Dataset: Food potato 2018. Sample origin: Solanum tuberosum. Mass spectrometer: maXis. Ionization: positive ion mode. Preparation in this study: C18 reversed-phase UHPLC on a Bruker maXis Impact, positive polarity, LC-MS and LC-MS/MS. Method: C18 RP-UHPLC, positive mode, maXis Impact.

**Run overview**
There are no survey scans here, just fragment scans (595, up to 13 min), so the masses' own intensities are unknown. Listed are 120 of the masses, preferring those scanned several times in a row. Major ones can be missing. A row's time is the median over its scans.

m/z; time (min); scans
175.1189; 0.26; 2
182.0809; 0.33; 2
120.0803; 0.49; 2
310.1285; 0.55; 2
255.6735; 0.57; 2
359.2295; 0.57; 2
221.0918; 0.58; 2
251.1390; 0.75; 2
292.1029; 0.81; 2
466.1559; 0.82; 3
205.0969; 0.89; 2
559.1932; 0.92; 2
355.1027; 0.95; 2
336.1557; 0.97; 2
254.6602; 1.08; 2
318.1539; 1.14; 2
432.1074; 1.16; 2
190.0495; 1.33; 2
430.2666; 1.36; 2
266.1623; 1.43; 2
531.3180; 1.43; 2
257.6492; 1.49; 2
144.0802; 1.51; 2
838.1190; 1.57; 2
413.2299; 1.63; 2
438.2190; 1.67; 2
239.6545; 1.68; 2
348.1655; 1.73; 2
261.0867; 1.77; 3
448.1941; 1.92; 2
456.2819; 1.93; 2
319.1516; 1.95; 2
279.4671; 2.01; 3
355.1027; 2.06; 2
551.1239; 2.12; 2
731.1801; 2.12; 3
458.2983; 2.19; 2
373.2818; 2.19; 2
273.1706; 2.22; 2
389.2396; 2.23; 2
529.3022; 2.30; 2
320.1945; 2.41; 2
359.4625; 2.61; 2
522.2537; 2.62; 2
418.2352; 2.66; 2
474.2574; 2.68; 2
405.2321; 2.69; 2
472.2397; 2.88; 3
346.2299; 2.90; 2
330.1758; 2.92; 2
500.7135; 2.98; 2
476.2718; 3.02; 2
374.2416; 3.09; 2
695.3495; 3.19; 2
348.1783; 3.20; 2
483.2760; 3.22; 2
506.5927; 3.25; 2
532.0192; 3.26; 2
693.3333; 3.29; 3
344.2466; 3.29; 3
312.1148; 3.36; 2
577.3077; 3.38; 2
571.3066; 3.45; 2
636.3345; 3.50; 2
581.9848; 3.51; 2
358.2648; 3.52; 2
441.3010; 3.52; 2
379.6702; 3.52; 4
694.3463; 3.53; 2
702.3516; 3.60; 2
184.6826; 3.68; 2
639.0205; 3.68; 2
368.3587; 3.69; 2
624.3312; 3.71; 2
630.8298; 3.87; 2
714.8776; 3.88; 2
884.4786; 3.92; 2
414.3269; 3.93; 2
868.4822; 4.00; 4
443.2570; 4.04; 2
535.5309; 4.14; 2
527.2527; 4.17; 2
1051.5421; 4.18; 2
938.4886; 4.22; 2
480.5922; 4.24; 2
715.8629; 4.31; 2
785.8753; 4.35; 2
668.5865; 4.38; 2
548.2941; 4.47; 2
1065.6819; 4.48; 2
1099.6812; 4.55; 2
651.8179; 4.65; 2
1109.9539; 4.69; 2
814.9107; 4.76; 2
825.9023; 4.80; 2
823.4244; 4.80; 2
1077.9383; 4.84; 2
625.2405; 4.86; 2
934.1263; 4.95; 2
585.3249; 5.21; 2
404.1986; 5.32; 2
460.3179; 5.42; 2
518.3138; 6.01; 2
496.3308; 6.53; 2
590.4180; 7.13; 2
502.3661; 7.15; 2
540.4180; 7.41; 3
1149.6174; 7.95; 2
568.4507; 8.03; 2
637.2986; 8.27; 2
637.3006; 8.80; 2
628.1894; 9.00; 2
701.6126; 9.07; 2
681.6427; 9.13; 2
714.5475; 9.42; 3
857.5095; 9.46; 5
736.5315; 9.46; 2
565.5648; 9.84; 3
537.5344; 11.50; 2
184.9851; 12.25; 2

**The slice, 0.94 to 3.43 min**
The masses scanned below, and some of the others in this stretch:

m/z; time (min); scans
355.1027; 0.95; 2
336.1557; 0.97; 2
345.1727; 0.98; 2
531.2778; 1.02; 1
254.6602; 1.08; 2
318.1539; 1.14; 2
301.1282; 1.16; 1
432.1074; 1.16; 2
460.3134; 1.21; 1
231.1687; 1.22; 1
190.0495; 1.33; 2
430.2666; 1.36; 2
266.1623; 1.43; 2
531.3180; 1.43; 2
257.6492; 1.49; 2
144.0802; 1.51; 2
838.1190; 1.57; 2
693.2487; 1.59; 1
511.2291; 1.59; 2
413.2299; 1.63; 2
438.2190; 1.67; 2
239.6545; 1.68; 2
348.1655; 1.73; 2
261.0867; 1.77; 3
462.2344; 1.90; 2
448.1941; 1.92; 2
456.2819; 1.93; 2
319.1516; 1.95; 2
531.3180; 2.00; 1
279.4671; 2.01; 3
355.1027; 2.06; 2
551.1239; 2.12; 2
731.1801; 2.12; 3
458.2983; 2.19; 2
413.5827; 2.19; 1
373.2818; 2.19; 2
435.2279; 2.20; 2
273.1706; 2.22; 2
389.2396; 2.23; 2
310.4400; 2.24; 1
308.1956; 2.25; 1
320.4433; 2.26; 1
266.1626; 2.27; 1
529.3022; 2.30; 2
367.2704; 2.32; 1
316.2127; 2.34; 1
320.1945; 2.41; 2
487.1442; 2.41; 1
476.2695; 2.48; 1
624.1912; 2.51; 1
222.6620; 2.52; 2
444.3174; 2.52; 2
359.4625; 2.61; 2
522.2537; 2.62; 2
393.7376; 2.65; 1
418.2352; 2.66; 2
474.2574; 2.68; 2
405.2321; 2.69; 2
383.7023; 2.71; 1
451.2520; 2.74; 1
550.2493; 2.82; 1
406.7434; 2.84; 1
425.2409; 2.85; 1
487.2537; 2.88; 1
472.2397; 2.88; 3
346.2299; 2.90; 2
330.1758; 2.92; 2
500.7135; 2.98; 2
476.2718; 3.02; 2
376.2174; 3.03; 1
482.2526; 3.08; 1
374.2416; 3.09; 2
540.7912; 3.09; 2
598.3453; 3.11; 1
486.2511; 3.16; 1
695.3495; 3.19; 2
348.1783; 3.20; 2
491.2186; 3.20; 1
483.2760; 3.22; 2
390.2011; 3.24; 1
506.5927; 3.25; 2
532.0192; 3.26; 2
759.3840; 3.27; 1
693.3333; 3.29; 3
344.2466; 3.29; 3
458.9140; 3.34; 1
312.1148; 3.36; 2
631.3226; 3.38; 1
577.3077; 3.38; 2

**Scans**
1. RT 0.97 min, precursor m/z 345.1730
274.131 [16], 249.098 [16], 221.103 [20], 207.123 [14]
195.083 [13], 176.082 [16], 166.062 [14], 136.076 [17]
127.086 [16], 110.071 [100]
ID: Small ions: 136.076 C8H10NO+. No confident formula. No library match.

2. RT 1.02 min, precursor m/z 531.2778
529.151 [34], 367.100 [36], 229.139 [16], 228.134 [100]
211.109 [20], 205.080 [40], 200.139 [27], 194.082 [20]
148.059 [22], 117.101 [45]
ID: Small ions: 117.101 C5H13N2O+. No confident formula. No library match.

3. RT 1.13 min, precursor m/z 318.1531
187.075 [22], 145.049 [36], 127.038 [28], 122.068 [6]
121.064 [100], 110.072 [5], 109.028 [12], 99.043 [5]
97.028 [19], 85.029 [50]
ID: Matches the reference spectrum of Salidroside. Formula C14H20O7, ion [M+NH4]+, structure OCC1OC(OCCc2ccc(O)cc2)C(O)C(O)C1O. The spectrum does not separate it from 2-[4-(2-hydroxyethyl)phenoxy]-6-(hydroxymethyl)oxane-3,4,5-triol (OCCc1ccc(OC2OC(CO)C(O)C(O)C2O)cc1).
Fragment ions:
  85.029 = C4H5O2+
  97.028 = C5H5O2+
  99.043 = C5H7O2+
  109.028 = C6H5O2+
  121.064 = C8H9O+
  127.038 = C6H7O3+
  145.049 = C6H9O4+
  187.075 = C12H11O2+

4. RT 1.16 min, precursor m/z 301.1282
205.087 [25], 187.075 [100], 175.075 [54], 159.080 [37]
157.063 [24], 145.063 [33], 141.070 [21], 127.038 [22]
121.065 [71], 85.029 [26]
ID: Comes out with scan 3, and together they fit one molecule, C14H20O7, as [M+NH4]+ there and [M+H]+ here. Going by this scan only: Neutral losses: C6H12O6 to 121.065. Small ions: 85.029 C4H5O2+. Candidate ion formulas, none certain: C15H17N4O3+ 0.21. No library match.

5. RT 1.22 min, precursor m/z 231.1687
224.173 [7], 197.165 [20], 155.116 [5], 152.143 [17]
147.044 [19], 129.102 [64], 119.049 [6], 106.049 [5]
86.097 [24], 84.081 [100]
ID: Tentative composition C11H23N2O3+.
Fragment ions:
  84.081 = C5H10N+
  86.097 = C5H12N+
  106.049 = C3H8NO3+
  119.049 = C8H7O+
  152.143 = C10H18N+ (CH5NO3 lost)
  155.116 = C8H15N2O+ (C3H8O2 lost)

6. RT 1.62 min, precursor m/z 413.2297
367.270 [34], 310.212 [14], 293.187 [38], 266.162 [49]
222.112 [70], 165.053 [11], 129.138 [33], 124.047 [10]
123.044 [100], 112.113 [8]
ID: Small ions: 129.138 C7H17N2+, 112.113 C7H14N+. Candidate ion formulas, none certain: C19H30N6NaO3+ 0.23. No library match.

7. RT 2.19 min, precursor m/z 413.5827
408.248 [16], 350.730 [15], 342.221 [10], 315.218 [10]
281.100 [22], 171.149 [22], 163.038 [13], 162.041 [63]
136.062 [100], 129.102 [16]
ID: No confident formula. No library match.

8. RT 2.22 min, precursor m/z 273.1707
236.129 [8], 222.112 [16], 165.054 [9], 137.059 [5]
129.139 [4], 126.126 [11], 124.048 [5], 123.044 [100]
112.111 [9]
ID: Small ions: 126.126 C8H16N+, 112.111 C7H14N+. Candidate ion formulas, none certain: C15H21N4O+ 0.49. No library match.

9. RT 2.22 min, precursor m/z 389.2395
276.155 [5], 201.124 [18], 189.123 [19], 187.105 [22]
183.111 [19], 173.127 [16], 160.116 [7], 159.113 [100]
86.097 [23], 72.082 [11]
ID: C17H33N4O6+; most likely C17H32N4O6 as [M+H]+. No structure assigned.
Fragment ions:
  86.097 = C5H12N+
  159.113 = C7H15N2O2+
  173.127 = C8H17N2O2+
  183.111 = C9H15N2O2+
  189.123 = C8H17N2O3+
  201.124 = C9H17N2O3+
  276.155 = C11H22N3O5+
Candidates for C17H32N4O6 [M+H]+, with the chance of each:
  CCC(C)C(NC(=O)C(N)CO)C(=O)NC(C(=O)NC(C)C(=O)O)C(C)C 10%
  CC(C)CC(N)C(=O)NC(CO)C(=O)NC(C(=O)NC(C)C(=O)O)C(C)C (in silico) 5%
  CCC(C)C(N)C(=O)NC(CO)C(=O)NC(C(=O)NC(C)C(=O)O)C(C)C (in silico) 3%
  not listed 82%

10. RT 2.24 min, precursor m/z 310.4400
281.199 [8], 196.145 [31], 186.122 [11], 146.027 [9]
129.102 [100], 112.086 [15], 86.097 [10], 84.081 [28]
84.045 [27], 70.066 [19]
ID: Small ions: 86.097 C5H12N+, 84.081 C5H10N+, 84.045 C4H6NO+, 70.066 C4H8N+. No confident formula. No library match.

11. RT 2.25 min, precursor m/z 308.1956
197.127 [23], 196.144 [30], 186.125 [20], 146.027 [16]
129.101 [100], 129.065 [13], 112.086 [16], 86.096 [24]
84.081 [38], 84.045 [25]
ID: Tentative composition C16H26N3O3+. The call may need more than this one scan.
Fragment ions:
  84.045 = C4H6NO+
  84.081 = C5H10N+
  86.096 = C5H12N+
  112.086 = C5H10N3+
  129.065 = C5H9N2O2+
  196.144 = C10H18N3O+
  197.127 = C10H17N2O2+

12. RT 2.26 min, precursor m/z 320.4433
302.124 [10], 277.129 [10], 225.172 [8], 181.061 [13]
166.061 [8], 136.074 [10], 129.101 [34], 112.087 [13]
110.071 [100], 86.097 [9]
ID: Small ions: 86.097 C5H12N+. No confident formula. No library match.

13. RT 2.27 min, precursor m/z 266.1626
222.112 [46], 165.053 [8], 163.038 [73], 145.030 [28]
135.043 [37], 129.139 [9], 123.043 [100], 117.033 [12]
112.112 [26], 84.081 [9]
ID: Small ions: 129.139 C7H17N2+, 112.112 C7H14N+, 84.081 C5H10N+. No confident formula. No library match.

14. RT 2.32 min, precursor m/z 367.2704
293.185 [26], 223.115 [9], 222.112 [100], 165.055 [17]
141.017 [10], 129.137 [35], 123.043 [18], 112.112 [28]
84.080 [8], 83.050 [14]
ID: Tentatively NCCCNCCCCNCCCNC(=O)CCc1ccc(O)c(O)c1 or a related isomer (C19H34N4O3, [M+H]+).
Fragment ions:
  84.080 = C5H10N+
  112.112 = C7H14N+
  123.043 = C7H7O2+
  129.137 = C7H17N2+
  165.055 = C9H9O3+
  222.112 = C12H16NO3+
  293.185 = C16H25N2O3+ (C3H10N2 lost)
Candidates for C19H34N4O3 [M+H]+, with the chance of each:
  NCCCNCCCCNCCCNC(=O)CCc1ccc(O)c(O)c1 48%
  NCCCNCCCCN(CCCN)C(=O)CCc1ccc(O)c(O)c1 5%
  not listed 47%

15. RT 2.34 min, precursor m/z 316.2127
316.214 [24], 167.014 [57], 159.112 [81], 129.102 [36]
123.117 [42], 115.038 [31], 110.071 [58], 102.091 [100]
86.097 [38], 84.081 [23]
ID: The ion is C16H30NO5+. A better scan would help confirm this.

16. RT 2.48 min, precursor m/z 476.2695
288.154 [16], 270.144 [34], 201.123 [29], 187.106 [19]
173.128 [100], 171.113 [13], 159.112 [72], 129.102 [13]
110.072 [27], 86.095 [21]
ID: Small ions: 86.095 C5H12N+. No confident formula. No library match.

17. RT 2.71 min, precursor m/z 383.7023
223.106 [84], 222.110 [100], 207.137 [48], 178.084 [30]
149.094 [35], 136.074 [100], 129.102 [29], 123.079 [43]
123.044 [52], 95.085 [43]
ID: Small ions: 95.085 C7H11+. No confident formula. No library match.

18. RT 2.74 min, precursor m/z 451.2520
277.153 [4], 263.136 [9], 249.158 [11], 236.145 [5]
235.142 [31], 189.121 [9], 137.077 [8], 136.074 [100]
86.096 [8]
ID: C22H35N4O6+; most likely C22H34N4O6 as [M+H]+. No structure assigned.
Fragment ions:
  86.096 = C5H12N+
  235.142 = C13H19N2O2+
  249.158 = C14H21N2O2+
  277.153 = C15H21N2O3+

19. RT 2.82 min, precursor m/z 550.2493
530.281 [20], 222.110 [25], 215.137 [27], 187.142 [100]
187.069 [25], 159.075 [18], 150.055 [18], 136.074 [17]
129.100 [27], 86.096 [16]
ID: C22H40N5O9S+; most likely C22H39N5O9S as [M+H]+. No structure assigned.
Fragment ions:
  86.096 = C5H12N+
  150.055 = C8H8NO2+
  159.075 = C6H11N2O3+

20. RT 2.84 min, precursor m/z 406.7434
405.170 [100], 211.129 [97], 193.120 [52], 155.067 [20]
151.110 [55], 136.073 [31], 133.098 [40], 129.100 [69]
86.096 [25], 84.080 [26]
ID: Small ions: 86.096 C5H12N+, 84.080 C5H10N+. No confident formula. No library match.

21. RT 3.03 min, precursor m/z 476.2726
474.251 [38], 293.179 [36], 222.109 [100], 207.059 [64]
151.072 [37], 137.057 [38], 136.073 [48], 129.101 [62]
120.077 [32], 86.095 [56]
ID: Small ions: 86.095 C5H12N+. No confident formula. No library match.

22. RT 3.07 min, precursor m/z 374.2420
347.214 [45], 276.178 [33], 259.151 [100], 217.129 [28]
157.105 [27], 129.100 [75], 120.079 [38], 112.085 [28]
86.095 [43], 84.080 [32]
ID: Small ions: 86.095 C5H12N+, 84.080 C5H10N+. No confident formula. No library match.

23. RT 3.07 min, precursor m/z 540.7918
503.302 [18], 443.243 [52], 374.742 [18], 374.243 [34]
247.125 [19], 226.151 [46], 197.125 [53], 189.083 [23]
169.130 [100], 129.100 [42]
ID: No confident formula. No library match.

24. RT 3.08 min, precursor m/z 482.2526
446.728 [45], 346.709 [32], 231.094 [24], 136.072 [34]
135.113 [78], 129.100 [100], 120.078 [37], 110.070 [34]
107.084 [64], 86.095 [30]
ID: Small ions: 86.095 C5H12N+. No confident formula. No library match.

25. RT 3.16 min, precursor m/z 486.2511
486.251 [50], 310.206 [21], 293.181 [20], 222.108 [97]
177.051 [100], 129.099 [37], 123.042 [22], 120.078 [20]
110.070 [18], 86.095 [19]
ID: Small ions: 86.095 C5H12N+. No confident formula. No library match.

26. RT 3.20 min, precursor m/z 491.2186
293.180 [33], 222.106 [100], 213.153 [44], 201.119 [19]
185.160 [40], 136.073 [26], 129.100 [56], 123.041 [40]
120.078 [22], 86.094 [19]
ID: Tentative composition C26H32N2NaO6+. Another ion of the same compound would help confirm this.

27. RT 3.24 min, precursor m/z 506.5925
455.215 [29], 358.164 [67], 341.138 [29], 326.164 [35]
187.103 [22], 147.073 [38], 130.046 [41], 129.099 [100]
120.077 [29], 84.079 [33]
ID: No confident formula. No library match.

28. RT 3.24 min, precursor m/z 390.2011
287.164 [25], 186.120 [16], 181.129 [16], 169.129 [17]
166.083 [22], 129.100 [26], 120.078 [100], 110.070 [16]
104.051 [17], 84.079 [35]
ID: Small ions: 84.079 C5H10N+. No confident formula. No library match.

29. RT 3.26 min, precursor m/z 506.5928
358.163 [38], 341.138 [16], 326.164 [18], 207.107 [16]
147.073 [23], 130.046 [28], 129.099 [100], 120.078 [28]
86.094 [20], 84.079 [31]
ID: Small ions: 84.079 C5H10N+. No confident formula. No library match.

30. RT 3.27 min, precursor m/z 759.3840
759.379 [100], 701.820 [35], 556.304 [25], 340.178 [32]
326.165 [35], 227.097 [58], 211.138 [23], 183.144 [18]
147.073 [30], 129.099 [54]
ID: Neutral losses: C8H13NO5 to 556.304. No confident formula. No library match.

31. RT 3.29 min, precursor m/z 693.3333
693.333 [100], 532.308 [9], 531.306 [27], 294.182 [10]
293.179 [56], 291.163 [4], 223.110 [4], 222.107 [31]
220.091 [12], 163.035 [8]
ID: Candidate ion formulas, none certain: C33H49N4O12+ 0.21. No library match.

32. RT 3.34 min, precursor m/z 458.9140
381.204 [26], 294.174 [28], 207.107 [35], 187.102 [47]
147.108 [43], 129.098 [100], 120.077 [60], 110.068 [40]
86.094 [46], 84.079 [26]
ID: No confident formula. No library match.

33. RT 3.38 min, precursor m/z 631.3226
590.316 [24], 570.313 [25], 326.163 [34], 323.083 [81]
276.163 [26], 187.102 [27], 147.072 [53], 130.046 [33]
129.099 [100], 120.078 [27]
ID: No confident formula. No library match.

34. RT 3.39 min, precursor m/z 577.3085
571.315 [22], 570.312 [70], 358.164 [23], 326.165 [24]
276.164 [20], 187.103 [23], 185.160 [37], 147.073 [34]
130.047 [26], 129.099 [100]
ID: No confident formula. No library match.

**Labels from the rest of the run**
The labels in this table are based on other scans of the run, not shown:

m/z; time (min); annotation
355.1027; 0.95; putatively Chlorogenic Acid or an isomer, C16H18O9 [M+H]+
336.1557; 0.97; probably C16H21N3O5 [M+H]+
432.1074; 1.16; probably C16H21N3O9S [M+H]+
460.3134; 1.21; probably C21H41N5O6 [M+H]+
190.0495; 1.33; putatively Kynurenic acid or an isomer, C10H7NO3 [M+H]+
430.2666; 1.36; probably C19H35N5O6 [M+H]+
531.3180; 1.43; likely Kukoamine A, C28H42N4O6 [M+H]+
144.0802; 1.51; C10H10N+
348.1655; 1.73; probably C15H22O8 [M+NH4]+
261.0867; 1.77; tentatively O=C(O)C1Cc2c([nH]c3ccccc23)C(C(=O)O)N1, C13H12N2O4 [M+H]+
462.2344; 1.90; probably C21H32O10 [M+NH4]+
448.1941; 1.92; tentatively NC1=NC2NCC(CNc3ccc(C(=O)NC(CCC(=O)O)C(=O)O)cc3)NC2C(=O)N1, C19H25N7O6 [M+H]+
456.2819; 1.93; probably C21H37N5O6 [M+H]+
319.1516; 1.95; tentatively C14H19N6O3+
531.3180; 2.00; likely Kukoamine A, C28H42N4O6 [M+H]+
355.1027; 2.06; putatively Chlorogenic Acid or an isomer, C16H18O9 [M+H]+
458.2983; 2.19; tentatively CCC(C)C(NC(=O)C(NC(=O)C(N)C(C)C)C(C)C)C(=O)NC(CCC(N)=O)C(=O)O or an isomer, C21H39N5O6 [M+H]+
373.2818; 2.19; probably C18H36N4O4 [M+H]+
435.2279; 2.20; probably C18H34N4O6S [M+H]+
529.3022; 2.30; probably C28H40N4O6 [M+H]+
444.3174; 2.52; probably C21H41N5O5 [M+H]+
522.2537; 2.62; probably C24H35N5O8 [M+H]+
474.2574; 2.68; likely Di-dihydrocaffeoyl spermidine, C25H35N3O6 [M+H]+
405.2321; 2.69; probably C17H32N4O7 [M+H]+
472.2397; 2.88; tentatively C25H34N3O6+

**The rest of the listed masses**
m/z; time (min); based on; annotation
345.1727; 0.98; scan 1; unassigned
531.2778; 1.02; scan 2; unassigned
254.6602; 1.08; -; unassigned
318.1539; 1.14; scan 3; putatively Salidroside or an isomer, C14H20O7 [M+NH4]+
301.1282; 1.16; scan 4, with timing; probably [M+H]+ of the molecule that gives 318.1539 (putatively Salidroside or an isomer)
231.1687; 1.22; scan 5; tentatively C11H23N2O3+
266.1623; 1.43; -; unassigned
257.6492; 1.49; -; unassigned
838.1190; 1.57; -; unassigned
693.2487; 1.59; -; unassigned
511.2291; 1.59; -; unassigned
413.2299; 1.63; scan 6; unassigned
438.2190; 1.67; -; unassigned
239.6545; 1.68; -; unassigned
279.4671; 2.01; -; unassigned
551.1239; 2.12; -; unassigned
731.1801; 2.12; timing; probably [2M+Na]+ of the molecule that gives 355.1027 (putatively Chlorogenic Acid or an isomer)
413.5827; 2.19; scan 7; unassigned
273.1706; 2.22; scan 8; unassigned
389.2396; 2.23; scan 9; probably C17H32N4O6 [M+H]+
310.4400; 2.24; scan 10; unassigned
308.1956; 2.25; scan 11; tentatively C16H26N3O3+
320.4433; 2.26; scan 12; unassigned
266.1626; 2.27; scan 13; unassigned
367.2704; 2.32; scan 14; tentatively NCCCNCCCCNCCCNC(=O)CCc1ccc(O)c(O)c1 or an isomer, C19H34N4O3 [M+H]+
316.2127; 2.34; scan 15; probably C16H30NO5+
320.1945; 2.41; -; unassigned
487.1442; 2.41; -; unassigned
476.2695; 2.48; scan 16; unassigned
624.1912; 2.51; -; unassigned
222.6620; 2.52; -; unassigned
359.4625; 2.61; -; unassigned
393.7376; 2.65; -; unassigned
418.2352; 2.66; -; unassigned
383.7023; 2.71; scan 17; unassigned
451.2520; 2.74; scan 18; probably C22H34N4O6 [M+H]+
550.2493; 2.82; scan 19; probably C22H39N5O9S [M+H]+
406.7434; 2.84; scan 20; unassigned
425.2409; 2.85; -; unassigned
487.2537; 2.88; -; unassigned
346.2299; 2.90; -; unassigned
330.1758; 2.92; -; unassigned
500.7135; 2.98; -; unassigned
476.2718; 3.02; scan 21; unassigned
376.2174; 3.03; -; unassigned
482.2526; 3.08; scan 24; unassigned
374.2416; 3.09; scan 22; unassigned
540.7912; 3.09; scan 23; unassigned
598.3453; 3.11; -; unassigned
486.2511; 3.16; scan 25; unassigned
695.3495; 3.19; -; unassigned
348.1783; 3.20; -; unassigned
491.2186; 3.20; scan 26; tentatively C26H32N2NaO6+
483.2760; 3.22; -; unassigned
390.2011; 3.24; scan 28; unassigned
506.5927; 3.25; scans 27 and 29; unassigned
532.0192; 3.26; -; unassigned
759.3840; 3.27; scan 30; unassigned
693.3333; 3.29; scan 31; unassigned
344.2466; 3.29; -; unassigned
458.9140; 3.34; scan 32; unassigned
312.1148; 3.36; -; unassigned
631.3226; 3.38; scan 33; unassigned
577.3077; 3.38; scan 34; unassigned

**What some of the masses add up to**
- At 1.14 min, 2 masses probably come from one molecule, putatively Salidroside or an isomer (C14H20O7): 318.1539 [M+NH4]+ and 301.1282 [M+H]+.
- At 2.06 min, 2 masses probably come from one molecule, putatively Chlorogenic Acid or an isomer (C16H18O9): 355.1027 [M+H]+ and 731.1801 [2M+Na]+.